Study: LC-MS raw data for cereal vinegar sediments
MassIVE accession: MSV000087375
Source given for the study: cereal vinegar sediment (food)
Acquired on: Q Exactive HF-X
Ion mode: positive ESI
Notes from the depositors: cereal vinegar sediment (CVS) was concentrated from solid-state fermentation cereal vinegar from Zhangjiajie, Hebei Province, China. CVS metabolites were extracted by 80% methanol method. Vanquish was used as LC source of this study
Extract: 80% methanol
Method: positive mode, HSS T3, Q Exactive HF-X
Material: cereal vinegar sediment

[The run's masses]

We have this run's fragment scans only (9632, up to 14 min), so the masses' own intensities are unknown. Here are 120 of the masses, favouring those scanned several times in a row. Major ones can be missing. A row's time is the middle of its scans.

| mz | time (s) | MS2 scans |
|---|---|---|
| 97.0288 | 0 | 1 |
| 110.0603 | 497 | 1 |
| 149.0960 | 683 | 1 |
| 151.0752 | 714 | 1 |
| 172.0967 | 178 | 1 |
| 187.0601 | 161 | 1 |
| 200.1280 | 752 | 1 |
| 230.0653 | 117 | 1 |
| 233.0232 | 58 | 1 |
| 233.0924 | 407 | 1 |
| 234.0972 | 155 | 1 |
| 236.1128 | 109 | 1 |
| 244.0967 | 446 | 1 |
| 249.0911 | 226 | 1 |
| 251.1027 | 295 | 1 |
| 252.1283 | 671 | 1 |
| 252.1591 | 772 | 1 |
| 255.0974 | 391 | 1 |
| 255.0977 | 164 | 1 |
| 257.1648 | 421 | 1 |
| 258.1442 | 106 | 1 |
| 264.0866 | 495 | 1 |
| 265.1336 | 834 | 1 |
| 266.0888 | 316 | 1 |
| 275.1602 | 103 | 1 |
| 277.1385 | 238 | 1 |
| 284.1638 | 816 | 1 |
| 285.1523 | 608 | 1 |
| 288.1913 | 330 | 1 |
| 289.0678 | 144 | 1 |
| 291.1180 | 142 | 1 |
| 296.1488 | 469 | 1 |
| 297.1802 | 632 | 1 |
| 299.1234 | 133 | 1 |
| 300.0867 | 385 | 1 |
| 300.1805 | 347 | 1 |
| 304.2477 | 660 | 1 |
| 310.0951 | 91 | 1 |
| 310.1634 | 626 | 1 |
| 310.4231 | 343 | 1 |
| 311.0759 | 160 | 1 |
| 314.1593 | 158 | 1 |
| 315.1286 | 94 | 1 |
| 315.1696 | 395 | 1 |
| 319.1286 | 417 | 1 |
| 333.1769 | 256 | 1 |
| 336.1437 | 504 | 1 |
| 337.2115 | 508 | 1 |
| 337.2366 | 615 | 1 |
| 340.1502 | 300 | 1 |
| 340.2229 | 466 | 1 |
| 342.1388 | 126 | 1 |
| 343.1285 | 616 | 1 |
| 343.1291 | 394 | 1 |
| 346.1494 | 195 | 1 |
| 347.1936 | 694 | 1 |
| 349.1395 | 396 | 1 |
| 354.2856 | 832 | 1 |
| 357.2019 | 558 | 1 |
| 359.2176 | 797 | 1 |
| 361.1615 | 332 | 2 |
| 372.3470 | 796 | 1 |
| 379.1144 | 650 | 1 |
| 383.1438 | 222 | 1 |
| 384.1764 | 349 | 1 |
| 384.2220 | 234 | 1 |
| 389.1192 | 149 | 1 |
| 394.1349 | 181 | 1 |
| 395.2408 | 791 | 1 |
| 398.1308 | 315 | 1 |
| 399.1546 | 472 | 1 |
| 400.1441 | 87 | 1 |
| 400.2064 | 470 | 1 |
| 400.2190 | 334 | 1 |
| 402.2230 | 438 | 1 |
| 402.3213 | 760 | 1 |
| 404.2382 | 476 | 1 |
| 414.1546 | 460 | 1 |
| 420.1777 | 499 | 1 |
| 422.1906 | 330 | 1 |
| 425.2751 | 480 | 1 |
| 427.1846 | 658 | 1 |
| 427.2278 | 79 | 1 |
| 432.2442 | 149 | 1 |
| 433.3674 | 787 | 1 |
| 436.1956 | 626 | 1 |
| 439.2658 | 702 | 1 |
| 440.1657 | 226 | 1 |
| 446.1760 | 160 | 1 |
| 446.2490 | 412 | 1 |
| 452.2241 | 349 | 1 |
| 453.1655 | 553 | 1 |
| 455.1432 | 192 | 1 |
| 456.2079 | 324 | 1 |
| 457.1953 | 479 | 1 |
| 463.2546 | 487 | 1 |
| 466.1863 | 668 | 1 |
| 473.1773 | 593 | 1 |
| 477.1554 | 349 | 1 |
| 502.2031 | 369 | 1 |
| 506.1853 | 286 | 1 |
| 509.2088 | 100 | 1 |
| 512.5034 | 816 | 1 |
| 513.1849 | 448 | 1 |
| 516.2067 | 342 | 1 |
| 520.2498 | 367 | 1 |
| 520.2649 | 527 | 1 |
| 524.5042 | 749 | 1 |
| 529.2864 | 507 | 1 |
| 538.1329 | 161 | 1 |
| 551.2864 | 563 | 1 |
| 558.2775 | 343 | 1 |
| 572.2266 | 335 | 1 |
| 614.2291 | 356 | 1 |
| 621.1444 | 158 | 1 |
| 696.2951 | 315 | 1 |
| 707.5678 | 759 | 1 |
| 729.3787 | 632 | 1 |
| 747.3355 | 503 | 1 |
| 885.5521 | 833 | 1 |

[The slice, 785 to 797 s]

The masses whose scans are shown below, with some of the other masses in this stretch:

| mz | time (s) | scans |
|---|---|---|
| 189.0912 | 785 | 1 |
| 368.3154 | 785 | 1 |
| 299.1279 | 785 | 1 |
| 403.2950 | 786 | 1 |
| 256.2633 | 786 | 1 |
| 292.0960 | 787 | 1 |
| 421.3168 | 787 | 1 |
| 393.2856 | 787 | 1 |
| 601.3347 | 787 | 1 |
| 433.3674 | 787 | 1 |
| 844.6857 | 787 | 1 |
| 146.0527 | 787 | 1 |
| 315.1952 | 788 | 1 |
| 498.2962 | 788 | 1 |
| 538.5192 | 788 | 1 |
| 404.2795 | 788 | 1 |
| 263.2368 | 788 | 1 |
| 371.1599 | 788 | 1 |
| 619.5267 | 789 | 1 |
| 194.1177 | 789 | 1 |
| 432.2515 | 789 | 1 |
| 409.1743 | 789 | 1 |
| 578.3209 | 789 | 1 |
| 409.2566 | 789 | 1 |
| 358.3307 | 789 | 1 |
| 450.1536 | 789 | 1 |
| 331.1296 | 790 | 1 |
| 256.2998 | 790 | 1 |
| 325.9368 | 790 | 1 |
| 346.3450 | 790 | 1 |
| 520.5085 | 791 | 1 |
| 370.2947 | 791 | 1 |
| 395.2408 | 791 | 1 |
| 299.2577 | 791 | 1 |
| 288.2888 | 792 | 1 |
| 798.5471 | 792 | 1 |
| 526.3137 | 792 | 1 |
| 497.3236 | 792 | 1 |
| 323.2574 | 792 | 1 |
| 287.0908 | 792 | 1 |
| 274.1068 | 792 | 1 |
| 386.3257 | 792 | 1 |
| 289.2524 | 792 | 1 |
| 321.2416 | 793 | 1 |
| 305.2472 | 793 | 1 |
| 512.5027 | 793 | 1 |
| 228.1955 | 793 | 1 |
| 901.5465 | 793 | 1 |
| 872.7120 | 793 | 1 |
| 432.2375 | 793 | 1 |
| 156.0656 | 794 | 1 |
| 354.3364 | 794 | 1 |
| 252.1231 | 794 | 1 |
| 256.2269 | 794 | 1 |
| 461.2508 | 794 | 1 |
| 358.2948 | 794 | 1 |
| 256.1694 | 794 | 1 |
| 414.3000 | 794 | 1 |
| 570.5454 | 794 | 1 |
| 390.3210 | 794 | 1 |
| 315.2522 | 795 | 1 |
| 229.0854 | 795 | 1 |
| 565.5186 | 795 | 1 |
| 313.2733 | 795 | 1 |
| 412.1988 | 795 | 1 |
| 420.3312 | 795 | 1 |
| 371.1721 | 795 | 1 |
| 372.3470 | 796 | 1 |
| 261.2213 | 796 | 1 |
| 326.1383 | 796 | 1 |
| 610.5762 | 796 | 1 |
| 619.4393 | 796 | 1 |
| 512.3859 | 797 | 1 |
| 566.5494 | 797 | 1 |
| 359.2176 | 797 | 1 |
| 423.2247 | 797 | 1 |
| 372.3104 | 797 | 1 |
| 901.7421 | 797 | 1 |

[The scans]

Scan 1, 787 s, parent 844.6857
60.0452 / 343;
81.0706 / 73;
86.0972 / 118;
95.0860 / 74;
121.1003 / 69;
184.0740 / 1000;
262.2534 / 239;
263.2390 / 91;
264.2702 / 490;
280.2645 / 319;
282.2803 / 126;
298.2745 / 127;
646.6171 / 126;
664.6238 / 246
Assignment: Small ions: 95.0860 C7H11+, 86.0972 C5H12N+, 81.0706 C6H9+.

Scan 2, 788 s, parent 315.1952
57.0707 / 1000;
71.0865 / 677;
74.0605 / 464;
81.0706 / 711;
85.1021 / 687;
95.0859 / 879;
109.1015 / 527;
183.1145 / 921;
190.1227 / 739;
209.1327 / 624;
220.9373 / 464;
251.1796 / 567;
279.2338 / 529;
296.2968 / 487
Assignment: Ion formula C20H27O3+; adduct and structure open.
Peaks: 251.1796: C19H23+; 209.1327: C16H17+; 109.1015: C8H13+; 95.0859: C7H11+; 85.1021: C6H13+; 81.0706: C6H9+; 71.0865: C5H11+; 57.0707: C4H9+

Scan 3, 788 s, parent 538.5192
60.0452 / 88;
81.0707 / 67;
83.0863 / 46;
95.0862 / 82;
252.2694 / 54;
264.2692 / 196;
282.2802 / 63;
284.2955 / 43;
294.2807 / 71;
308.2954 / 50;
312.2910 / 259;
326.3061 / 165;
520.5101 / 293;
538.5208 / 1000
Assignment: Fragments are those of a ceramide. Mass fits Cer 18:1;O2/16:0, C34H67NO3, as [M+H]+.
Peaks: 538.5208: C34H68NO3+ (precursor); 520.5101: C34H66NO2+; 326.3061: C20H40NO2+; 312.2910: C19H38NO2+; 308.2954: C20H38NO+; 294.2807: C19H36NO+; 284.2955: C18H38NO+; 282.2802: C18H36NO+; 264.2692: C18H34N+; 252.2694: C17H34N+; 95.0862: C7H11+; 83.0863: C6H11+; 81.0707: C6H9+; 60.0452: C2H6NO+

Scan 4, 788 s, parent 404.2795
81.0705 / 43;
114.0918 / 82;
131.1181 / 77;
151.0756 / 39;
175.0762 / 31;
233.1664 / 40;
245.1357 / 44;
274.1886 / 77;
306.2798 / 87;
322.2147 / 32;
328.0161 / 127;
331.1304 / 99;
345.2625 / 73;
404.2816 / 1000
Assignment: Small ions: 131.1181 C6H15N2O+, 114.0918 C6H12NO+, 81.0705 C6H9+.

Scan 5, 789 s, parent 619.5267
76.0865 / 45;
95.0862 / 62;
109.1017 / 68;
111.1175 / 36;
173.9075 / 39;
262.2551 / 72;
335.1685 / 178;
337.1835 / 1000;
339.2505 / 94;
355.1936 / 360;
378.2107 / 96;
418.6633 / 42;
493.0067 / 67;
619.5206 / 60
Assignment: Small ions: 109.1017 C8H13+, 95.0862 C7H11+.

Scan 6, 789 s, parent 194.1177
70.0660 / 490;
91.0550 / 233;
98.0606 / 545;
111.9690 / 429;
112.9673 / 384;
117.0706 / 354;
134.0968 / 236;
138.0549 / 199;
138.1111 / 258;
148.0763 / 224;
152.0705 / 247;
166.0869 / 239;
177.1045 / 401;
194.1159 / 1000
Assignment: Ion formula C11H16NO2+; adduct and structure open.
Peaks: 166.0869: C9H12NO2+; 152.0705: C8H10NO2+; 148.0763: C9H10NO+; 138.0549: C7H8NO2+; 134.0968: C9H12N+; 117.0706: C9H9+; 98.0606: C5H8NO+; 91.0550: C7H7+; 70.0660: C4H8N+

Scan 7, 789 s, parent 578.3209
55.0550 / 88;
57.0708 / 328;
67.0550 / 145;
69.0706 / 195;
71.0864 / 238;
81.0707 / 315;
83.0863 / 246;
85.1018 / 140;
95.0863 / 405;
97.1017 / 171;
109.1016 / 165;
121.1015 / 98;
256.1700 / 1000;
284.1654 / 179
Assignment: Small ions: 121.1015 C9H13+, 109.1016 C8H13+, 97.1017 C7H13+, 95.0863 C7H11+, 85.1018 C6H13+, 83.0863 C6H11+, 81.0707 C6H9+, 69.0706 C5H9+, 67.0550 C5H7+, 55.0550 C4H7+.

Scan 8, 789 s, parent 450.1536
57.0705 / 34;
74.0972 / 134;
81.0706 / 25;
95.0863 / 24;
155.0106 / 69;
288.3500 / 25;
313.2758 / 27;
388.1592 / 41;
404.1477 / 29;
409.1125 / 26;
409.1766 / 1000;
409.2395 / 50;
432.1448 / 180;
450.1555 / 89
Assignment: Candidate ion formulas, none certain: C24H24F3KN3+ 0.81. The first would be C24H24F3N3 as [M+K]+. Under C24H24F3KN3+: assigned ions: 388.1592 C22H24FKN3+, 155.0106 C8H2F3+, 74.0972 C4H12N+.

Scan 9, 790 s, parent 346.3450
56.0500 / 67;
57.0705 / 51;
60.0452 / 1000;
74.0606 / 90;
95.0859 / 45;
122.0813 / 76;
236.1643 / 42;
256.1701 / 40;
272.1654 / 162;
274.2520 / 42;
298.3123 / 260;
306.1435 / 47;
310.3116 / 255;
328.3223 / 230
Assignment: Small ions: 122.0813 C4H12NO3+, 74.0606 C3H8NO+, 57.0705 C4H9+, 56.0500 C3H6N+.

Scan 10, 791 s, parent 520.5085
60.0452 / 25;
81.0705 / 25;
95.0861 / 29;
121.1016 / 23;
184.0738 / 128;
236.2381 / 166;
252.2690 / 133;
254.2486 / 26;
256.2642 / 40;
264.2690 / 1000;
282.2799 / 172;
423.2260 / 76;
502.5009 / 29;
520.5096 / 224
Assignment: Ion formula C34H66NO2+; adduct and structure open.
Peaks: 520.5096: C34H66NO2+ (precursor); 282.2799: C18H36NO+; 264.2690: C18H34N+; 252.2690: C17H34N+; 236.2381: C16H30N+

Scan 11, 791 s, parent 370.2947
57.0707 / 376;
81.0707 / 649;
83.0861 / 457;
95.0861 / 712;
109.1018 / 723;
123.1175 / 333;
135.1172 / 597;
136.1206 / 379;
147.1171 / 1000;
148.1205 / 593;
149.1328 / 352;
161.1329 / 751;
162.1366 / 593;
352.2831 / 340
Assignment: Ion formula C21H40NO4+; adduct and structure open.
Peaks: 161.1329: C12H17+; 149.1328: C11H17+; 147.1171: C11H15+; 135.1172: C10H15+; 123.1175: C9H15+; 109.1018: C8H13+; 95.0861: C7H11+; 83.0861: C6H11+; 81.0707: C6H9+; 57.0707: C4H9+

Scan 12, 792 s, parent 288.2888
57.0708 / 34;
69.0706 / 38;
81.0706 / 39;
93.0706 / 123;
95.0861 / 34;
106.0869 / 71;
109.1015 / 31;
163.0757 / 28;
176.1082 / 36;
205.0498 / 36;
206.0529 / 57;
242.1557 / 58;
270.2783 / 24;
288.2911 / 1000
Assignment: Ion formula C17H38NO2+; adduct and structure open.
Peaks: 288.2911: C17H38NO2+ (precursor); 109.1015: C8H13+; 95.0861: C7H11+; 93.0706: C7H9+; 81.0706: C6H9+; 69.0706: C5H9+; 57.0708: C4H9+

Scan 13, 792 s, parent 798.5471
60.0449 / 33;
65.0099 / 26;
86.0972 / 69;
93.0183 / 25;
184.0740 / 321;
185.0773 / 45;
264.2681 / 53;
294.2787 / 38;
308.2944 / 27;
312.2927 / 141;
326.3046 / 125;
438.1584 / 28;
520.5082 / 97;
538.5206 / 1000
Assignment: C40H81NO12P+; most likely C40H80NO12P as [M+H]+. No structure assigned.
Peaks: 538.5206: C34H68NO3+; 184.0740: C5H15NO4P+; 86.0972: C5H12N+

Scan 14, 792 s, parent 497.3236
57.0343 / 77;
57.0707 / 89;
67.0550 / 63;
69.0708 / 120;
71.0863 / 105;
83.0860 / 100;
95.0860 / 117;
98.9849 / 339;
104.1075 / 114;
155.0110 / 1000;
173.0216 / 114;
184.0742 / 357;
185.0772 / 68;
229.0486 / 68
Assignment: Small ions: 104.1075 C5H14NO+, 95.0860 C7H11+, 83.0860 C6H11+, 71.0863 C5H11+, 67.0550 C5H7+.

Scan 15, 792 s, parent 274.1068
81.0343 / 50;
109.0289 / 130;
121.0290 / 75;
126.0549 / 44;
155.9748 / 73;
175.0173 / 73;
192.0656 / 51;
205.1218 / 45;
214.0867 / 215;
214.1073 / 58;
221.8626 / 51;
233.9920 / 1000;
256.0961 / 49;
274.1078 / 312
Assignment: Precursor loses C2H4O2 to 214.0867. Small ions: 109.0289 C6H5O2+.

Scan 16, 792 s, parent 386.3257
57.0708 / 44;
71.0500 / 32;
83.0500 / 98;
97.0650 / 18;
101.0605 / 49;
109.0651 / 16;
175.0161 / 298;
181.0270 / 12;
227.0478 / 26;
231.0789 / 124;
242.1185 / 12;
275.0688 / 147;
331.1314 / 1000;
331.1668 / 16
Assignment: Ion formula probably C22H44NO4+. A better scan would help confirm this. Much of the strong signal is not assigned to this ion.

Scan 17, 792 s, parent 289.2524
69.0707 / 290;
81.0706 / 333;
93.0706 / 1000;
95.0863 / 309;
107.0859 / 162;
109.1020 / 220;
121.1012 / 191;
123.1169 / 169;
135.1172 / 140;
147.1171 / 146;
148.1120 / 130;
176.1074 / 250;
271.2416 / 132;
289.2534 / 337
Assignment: Ion formula C20H33O+; adduct and structure open.
Peaks: 289.2534: C20H33O+ (precursor); 147.1171: C11H15+; 135.1172: C10H15+; 123.1169: C9H15+; 121.1012: C9H13+; 109.1020: C8H13+; 107.0859: C8H11+; 95.0863: C7H11+; 93.0706: C7H9+; 81.0706: C6H9+; 69.0707: C5H9+

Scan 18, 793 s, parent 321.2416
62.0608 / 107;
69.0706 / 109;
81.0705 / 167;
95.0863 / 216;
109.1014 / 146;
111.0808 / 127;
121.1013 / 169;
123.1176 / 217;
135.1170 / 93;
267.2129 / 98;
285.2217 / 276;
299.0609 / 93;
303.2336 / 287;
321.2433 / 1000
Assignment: Ion formula C20H33O3+; adduct and structure open.
Peaks: 321.2433: C20H33O3+ (precursor); 303.2336: C20H31O2+; 285.2217: C20H29O+; 267.2129: C20H27+; 135.1170: C10H15+; 123.1176: C9H15+; 121.1013: C9H13+; 111.0808: C7H11O+; 109.1014: C8H13+; 95.0863: C7H11+; 81.0705: C6H9+; 69.0706: C5H9+

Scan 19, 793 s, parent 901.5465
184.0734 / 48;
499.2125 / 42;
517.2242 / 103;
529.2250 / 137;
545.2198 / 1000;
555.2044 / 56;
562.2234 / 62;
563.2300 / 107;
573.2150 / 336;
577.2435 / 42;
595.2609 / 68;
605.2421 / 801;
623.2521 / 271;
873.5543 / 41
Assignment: C55H73N4O7+; most likely C55H72N4O7 as [M+H]+. No structure assigned.
Peaks: 873.5543: C54H73N4O6+; 623.2521: C35H35N4O7+; 605.2421: C35H33N4O6+; 573.2150: C34H29N4O5+; 563.2300: C33H31N4O5+; 545.2198: C33H29N4O4+

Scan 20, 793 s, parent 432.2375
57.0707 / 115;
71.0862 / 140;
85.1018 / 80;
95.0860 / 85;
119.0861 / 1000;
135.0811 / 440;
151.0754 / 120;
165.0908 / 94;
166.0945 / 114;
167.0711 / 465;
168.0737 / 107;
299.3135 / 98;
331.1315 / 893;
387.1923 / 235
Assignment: Ion formula probably C24H34NO6+. A better scan would help confirm this.
Peaks: 167.0711: C9H11O3+; 165.0908: C10H13O2+; 151.0754: C9H11O2+; 135.0811: C9H11O+; 119.0861: C9H11+; 95.0860: C7H11+; 85.1018: C6H13+; 71.0862: C5H11+; 57.0707: C4H9+

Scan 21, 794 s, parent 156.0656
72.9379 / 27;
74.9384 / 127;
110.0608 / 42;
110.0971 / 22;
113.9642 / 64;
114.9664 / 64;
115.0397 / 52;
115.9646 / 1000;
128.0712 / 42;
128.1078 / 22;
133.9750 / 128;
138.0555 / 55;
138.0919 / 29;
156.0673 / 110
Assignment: Ion formula probably C7H10NO3+. The call may need more than this one scan. Much of the strong signal is not assigned to this ion.

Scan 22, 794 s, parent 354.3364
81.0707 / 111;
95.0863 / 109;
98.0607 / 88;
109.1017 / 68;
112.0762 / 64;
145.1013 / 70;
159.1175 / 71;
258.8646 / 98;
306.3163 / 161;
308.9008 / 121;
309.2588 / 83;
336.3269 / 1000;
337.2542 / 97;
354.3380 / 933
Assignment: Ion formula C22H44NO2+; adduct and structure open.
Peaks: 354.3380: C22H44NO2+ (precursor); 336.3269: C22H42NO+; 306.3163: C21H40N+; 159.1175: C12H15+; 145.1013: C11H13+; 112.0762: C6H10NO+; 109.1017: C8H13+; 98.0607: C5H8NO+; 95.0863: C7H11+; 81.0707: C6H9+

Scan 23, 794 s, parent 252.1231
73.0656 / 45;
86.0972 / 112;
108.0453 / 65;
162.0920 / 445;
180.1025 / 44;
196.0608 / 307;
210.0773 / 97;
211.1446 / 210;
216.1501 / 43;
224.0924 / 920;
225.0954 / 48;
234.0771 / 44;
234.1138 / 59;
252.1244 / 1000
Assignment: Ion formula C13H18NO4+; adduct and structure open.
Peaks: 252.1244: C13H18NO4+ (precursor); 234.1138: C13H16NO3+; 224.0924: C11H14NO4+; 210.0773: C10H12NO4+; 196.0608: C9H10NO4+; 180.1025: C10H14NO2+; 162.0920: C10H12NO+; 108.0453: C6H6NO+; 86.0972: C5H12N+; 73.0656: C4H9O+

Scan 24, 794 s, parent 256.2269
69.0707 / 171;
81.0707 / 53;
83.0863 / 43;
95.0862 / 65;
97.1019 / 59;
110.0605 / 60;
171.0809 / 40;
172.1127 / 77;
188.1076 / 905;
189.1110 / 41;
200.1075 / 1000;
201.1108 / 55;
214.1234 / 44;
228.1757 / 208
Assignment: Small ions: 97.1019 C7H13+, 95.0862 C7H11+, 81.0707 C6H9+, 69.0707 C5H9+.

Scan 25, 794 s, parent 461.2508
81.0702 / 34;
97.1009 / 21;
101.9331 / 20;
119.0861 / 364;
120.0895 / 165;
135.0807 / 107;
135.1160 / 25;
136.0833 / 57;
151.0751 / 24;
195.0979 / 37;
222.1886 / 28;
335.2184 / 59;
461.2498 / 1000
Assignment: Small ions: 135.0807 C9H11O+, 119.0861 C9H11+, 81.0702 C6H9+.

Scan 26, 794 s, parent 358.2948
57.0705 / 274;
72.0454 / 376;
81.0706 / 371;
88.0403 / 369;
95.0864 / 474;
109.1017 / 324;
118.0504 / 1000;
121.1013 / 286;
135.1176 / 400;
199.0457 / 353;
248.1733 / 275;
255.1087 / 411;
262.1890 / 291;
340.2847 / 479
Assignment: Ion formula probably C20H40NO4+.
Peaks: 135.1176: C10H15+; 121.1013: C9H13+; 118.0504: C4H8NO3+; 109.1017: C8H13+; 95.0864: C7H11+; 88.0403: C3H6NO2+; 81.0706: C6H9+; 72.0454: C3H6NO+; 57.0705: C4H9+

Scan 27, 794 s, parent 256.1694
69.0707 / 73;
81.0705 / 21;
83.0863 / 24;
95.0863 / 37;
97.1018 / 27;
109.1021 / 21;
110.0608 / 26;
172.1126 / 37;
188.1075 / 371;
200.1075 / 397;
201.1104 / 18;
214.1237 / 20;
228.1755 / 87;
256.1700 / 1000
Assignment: Ion formula C17H22NO+; adduct and structure open.
Peaks: 256.1700: C17H22NO+ (precursor); 228.1755: C16H22N+; 214.1237: C14H16NO+; 200.1075: C13H14NO+; 188.1075: C12H14NO+; 172.1126: C12H14N+; 110.0608: C6H8NO+; 109.1021: C8H13+; 97.1018: C7H13+; 95.0863: C7H11+; 83.0863: C6H11+; 81.0705: C6H9+; 69.0707: C5H9+

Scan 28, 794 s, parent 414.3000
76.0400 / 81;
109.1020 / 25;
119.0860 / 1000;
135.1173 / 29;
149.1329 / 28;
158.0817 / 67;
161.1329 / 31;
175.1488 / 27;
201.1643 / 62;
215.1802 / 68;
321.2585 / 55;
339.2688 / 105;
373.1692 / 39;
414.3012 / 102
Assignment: Ion formula C26H40NO3+; adduct and structure open.
Peaks: 414.3012: C26H40NO3+ (precursor); 339.2688: C24H35O+; 321.2585: C24H33+; 215.1802: C16H23+; 201.1643: C15H21+; 158.0817: C7H12NO3+; 119.0860: C9H11+; 76.0400: C2H6NO2+

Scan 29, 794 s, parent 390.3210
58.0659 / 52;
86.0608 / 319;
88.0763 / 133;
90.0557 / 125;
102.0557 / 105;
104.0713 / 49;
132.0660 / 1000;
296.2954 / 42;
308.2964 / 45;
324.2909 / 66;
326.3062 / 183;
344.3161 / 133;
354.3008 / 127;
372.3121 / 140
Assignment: C21H44NO5+; most likely C21H43NO5 as [M+H]+. No structure assigned.
Peaks: 372.3121: C21H42NO4+; 354.3008: C21H40NO3+; 326.3062: C20H40NO2+; 324.2909: C20H38NO2+; 308.2964: C20H38NO+; 296.2954: C19H38NO+; 132.0660: C5H10NO3+; 104.0713: C4H10NO2+; 102.0557: C4H8NO2+; 90.0557: C3H8NO2+; 88.0763: C4H10NO+; 86.0608: C4H8NO+; 58.0659: C3H8N+
Candidates for C21H43NO5 [M+H]+, with the chance of each: CCCCCCCCCCCCCCC(O)C(O)C(CO)NC(C)C(=O)O (in silico) (0.18); something else (0.82)

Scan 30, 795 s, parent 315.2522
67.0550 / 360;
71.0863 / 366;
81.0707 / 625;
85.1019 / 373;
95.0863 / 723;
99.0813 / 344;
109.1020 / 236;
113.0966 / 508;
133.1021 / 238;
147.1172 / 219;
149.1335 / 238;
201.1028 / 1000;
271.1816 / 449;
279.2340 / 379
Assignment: Ion formula C18H35O4+; adduct and structure open.
Peaks: 279.2340: C18H31O2+; 149.1335: C11H17+; 147.1172: C11H15+; 133.1021: C10H13+; 113.0966: C7H13O+; 109.1020: C8H13+; 99.0813: C6H11O+; 95.0863: C7H11+; 85.1019: C6H13+; 81.0707: C6H9+; 71.0863: C5H11+; 67.0550: C5H7+

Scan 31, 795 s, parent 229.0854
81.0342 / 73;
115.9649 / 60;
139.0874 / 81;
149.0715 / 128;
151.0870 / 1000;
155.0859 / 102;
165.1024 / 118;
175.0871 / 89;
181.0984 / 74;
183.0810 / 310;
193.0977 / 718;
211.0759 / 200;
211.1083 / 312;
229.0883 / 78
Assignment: Ion formula probably C14H13O3+.

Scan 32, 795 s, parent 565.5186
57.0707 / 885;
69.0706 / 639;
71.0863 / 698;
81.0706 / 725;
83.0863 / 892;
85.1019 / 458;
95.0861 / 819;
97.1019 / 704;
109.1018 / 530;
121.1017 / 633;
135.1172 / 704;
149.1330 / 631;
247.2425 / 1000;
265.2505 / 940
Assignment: Ion formula probably C36H69O4+.
Peaks: 247.2425: C18H31+; 149.1330: C11H17+; 135.1172: C10H15+; 121.1017: C9H13+; 109.1018: C8H13+; 97.1019: C7H13+; 95.0861: C7H11+; 85.1019: C6H13+; 83.0863: C6H11+; 81.0706: C6H9+; 71.0863: C5H11+; 69.0706: C5H9+; 57.0707: C4H9+

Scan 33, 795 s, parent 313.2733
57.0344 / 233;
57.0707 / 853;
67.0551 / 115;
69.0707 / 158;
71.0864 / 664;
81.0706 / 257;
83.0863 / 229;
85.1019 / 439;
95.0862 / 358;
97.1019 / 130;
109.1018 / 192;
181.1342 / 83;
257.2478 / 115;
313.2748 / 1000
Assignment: Ion formula C19H37O3+; adduct and structure open. May be an in-source fragment.
Peaks: 313.2748: C19H37O3+ (precursor); 257.2478: C16H33O2+; 109.1018: C8H13+; 97.1019: C7H13+; 95.0862: C7H11+; 85.1019: C6H13+; 83.0863: C6H11+; 81.0706: C6H9+; 71.0864: C5H11+; 69.0707: C5H9+; 67.0551: C5H7+; 57.0707: C4H9+; 57.0344: C3H5O+

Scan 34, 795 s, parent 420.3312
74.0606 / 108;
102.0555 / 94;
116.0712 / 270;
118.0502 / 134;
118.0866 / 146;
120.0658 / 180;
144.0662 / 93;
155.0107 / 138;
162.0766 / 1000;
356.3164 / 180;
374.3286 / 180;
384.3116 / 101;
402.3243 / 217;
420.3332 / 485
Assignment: C22H46NO6+; most likely C22H45NO6 as [M+H]+. No structure assigned.
Peaks: 420.3332: C22H46NO6+ (precursor); 402.3243: C22H44NO5+; 384.3116: C22H42NO4+; 374.3286: C21H44NO4+; 356.3164: C21H42NO3+; 162.0766: C6H12NO4+; 144.0662: C6H10NO3+; 120.0658: C4H10NO3+; 118.0866: C5H12NO2+; 118.0502: C4H8NO3+; 116.0712: C5H10NO2+; 102.0555: C4H8NO2+; 74.0606: C3H8NO+
Candidates for C22H45NO6 [M+H]+, with the chance of each: CCCCCCCCCCCCCCC(O)C(O)C(CO)NC(C(=O)O)C(C)O (in silico) (0.18); something else (0.82)

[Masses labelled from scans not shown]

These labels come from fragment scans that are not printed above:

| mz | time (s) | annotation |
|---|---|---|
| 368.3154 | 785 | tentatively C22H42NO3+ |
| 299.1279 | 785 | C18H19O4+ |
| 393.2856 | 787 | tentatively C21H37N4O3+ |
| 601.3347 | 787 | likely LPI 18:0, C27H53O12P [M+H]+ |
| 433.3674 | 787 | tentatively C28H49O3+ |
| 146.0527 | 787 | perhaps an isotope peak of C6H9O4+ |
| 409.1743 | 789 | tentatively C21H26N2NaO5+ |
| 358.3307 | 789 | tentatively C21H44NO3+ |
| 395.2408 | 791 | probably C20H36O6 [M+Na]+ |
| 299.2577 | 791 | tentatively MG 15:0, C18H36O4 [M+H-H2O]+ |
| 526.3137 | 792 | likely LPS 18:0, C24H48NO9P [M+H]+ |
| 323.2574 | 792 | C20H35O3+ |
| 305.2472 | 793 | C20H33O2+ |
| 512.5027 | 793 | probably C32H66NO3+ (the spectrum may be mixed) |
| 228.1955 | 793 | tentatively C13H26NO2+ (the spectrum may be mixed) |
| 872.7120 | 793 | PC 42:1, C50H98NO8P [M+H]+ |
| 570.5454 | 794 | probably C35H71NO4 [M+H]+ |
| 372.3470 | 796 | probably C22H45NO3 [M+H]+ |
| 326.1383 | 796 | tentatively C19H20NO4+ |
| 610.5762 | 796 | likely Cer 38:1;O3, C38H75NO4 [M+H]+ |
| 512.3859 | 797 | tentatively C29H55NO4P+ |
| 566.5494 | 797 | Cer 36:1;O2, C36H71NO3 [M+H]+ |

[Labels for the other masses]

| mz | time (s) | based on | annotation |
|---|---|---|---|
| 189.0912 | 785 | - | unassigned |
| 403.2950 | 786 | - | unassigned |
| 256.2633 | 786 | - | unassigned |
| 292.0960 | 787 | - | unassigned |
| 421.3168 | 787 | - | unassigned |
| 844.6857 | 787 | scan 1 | unassigned |
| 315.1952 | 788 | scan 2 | C20H27O3+ |
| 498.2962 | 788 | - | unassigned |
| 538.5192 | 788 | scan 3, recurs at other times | Cer 18:1;O2/16:0, C34H67NO3 [M+H]+ (perhaps background, or a peak's tail) |
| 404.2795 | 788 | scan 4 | unassigned |
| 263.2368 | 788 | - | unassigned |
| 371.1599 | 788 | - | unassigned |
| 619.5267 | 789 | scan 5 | unassigned |
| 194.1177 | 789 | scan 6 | C11H16NO2+ |
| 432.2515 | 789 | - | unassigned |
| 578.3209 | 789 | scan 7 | unassigned |
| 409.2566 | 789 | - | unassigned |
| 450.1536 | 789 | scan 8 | unassigned |
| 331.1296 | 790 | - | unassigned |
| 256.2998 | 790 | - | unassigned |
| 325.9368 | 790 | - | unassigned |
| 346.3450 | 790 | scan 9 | unassigned |
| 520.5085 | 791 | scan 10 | C34H66NO2+ |
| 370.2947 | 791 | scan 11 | C21H40NO4+ |
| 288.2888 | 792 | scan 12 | C17H38NO2+ |
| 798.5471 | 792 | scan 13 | probably C40H80NO12P [M+H]+ |
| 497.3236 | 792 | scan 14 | unassigned |
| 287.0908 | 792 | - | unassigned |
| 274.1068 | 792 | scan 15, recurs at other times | unassigned (perhaps background, or a peak's tail) |
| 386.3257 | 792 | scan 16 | tentatively C22H44NO4+ (the spectrum may be mixed) |
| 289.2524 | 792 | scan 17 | C20H33O+ |
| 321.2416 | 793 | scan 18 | C20H33O3+ |
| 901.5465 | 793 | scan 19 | probably C55H72N4O7 [M+H]+ |
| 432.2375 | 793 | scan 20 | tentatively C24H34NO6+ |
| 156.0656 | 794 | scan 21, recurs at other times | tentatively C7H10NO3+ (the spectrum may be mixed) (perhaps background, or a peak's tail) |
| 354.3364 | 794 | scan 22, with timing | probably [M+H-H2O]+ of the molecule that gives 372.3470 (C22H45NO3) |
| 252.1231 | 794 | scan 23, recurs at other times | C13H18NO4+ (perhaps background, or a peak's tail) |
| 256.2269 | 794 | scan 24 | unassigned |
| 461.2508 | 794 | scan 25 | unassigned |
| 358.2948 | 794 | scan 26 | tentatively C20H40NO4+ |
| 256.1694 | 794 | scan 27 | C17H22NO+ |
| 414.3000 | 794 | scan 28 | C26H40NO3+ |
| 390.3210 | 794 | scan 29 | probably C21H43NO5 [M+H]+ |
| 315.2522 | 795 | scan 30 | C18H35O4+ |
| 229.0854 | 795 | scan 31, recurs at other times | tentatively C14H13O3+ (perhaps background, or a peak's tail) |
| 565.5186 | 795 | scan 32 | tentatively C36H69O4+ |
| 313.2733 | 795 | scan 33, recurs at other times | C19H37O3+ (perhaps background, or a peak's tail) |
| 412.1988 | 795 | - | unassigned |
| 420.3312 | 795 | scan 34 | probably C22H45NO6 [M+H]+ |
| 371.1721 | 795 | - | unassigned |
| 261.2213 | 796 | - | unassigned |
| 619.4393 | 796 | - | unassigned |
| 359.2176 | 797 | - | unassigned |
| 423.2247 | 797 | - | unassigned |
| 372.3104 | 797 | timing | probably [M+H-H2O]+ of the molecule that gives 390.3210 (C21H43NO5) |
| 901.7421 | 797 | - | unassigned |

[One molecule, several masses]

- At 794 s, 2 masses probably come from one molecule, C21H43NO5: 390.3210 [M+H]+ and 372.3104 [M+H-H2O]+.
- At 796 s, 2 masses probably come from one molecule, C22H45NO3: 372.3470 [M+H]+ and 354.3364 [M+H-H2O]+.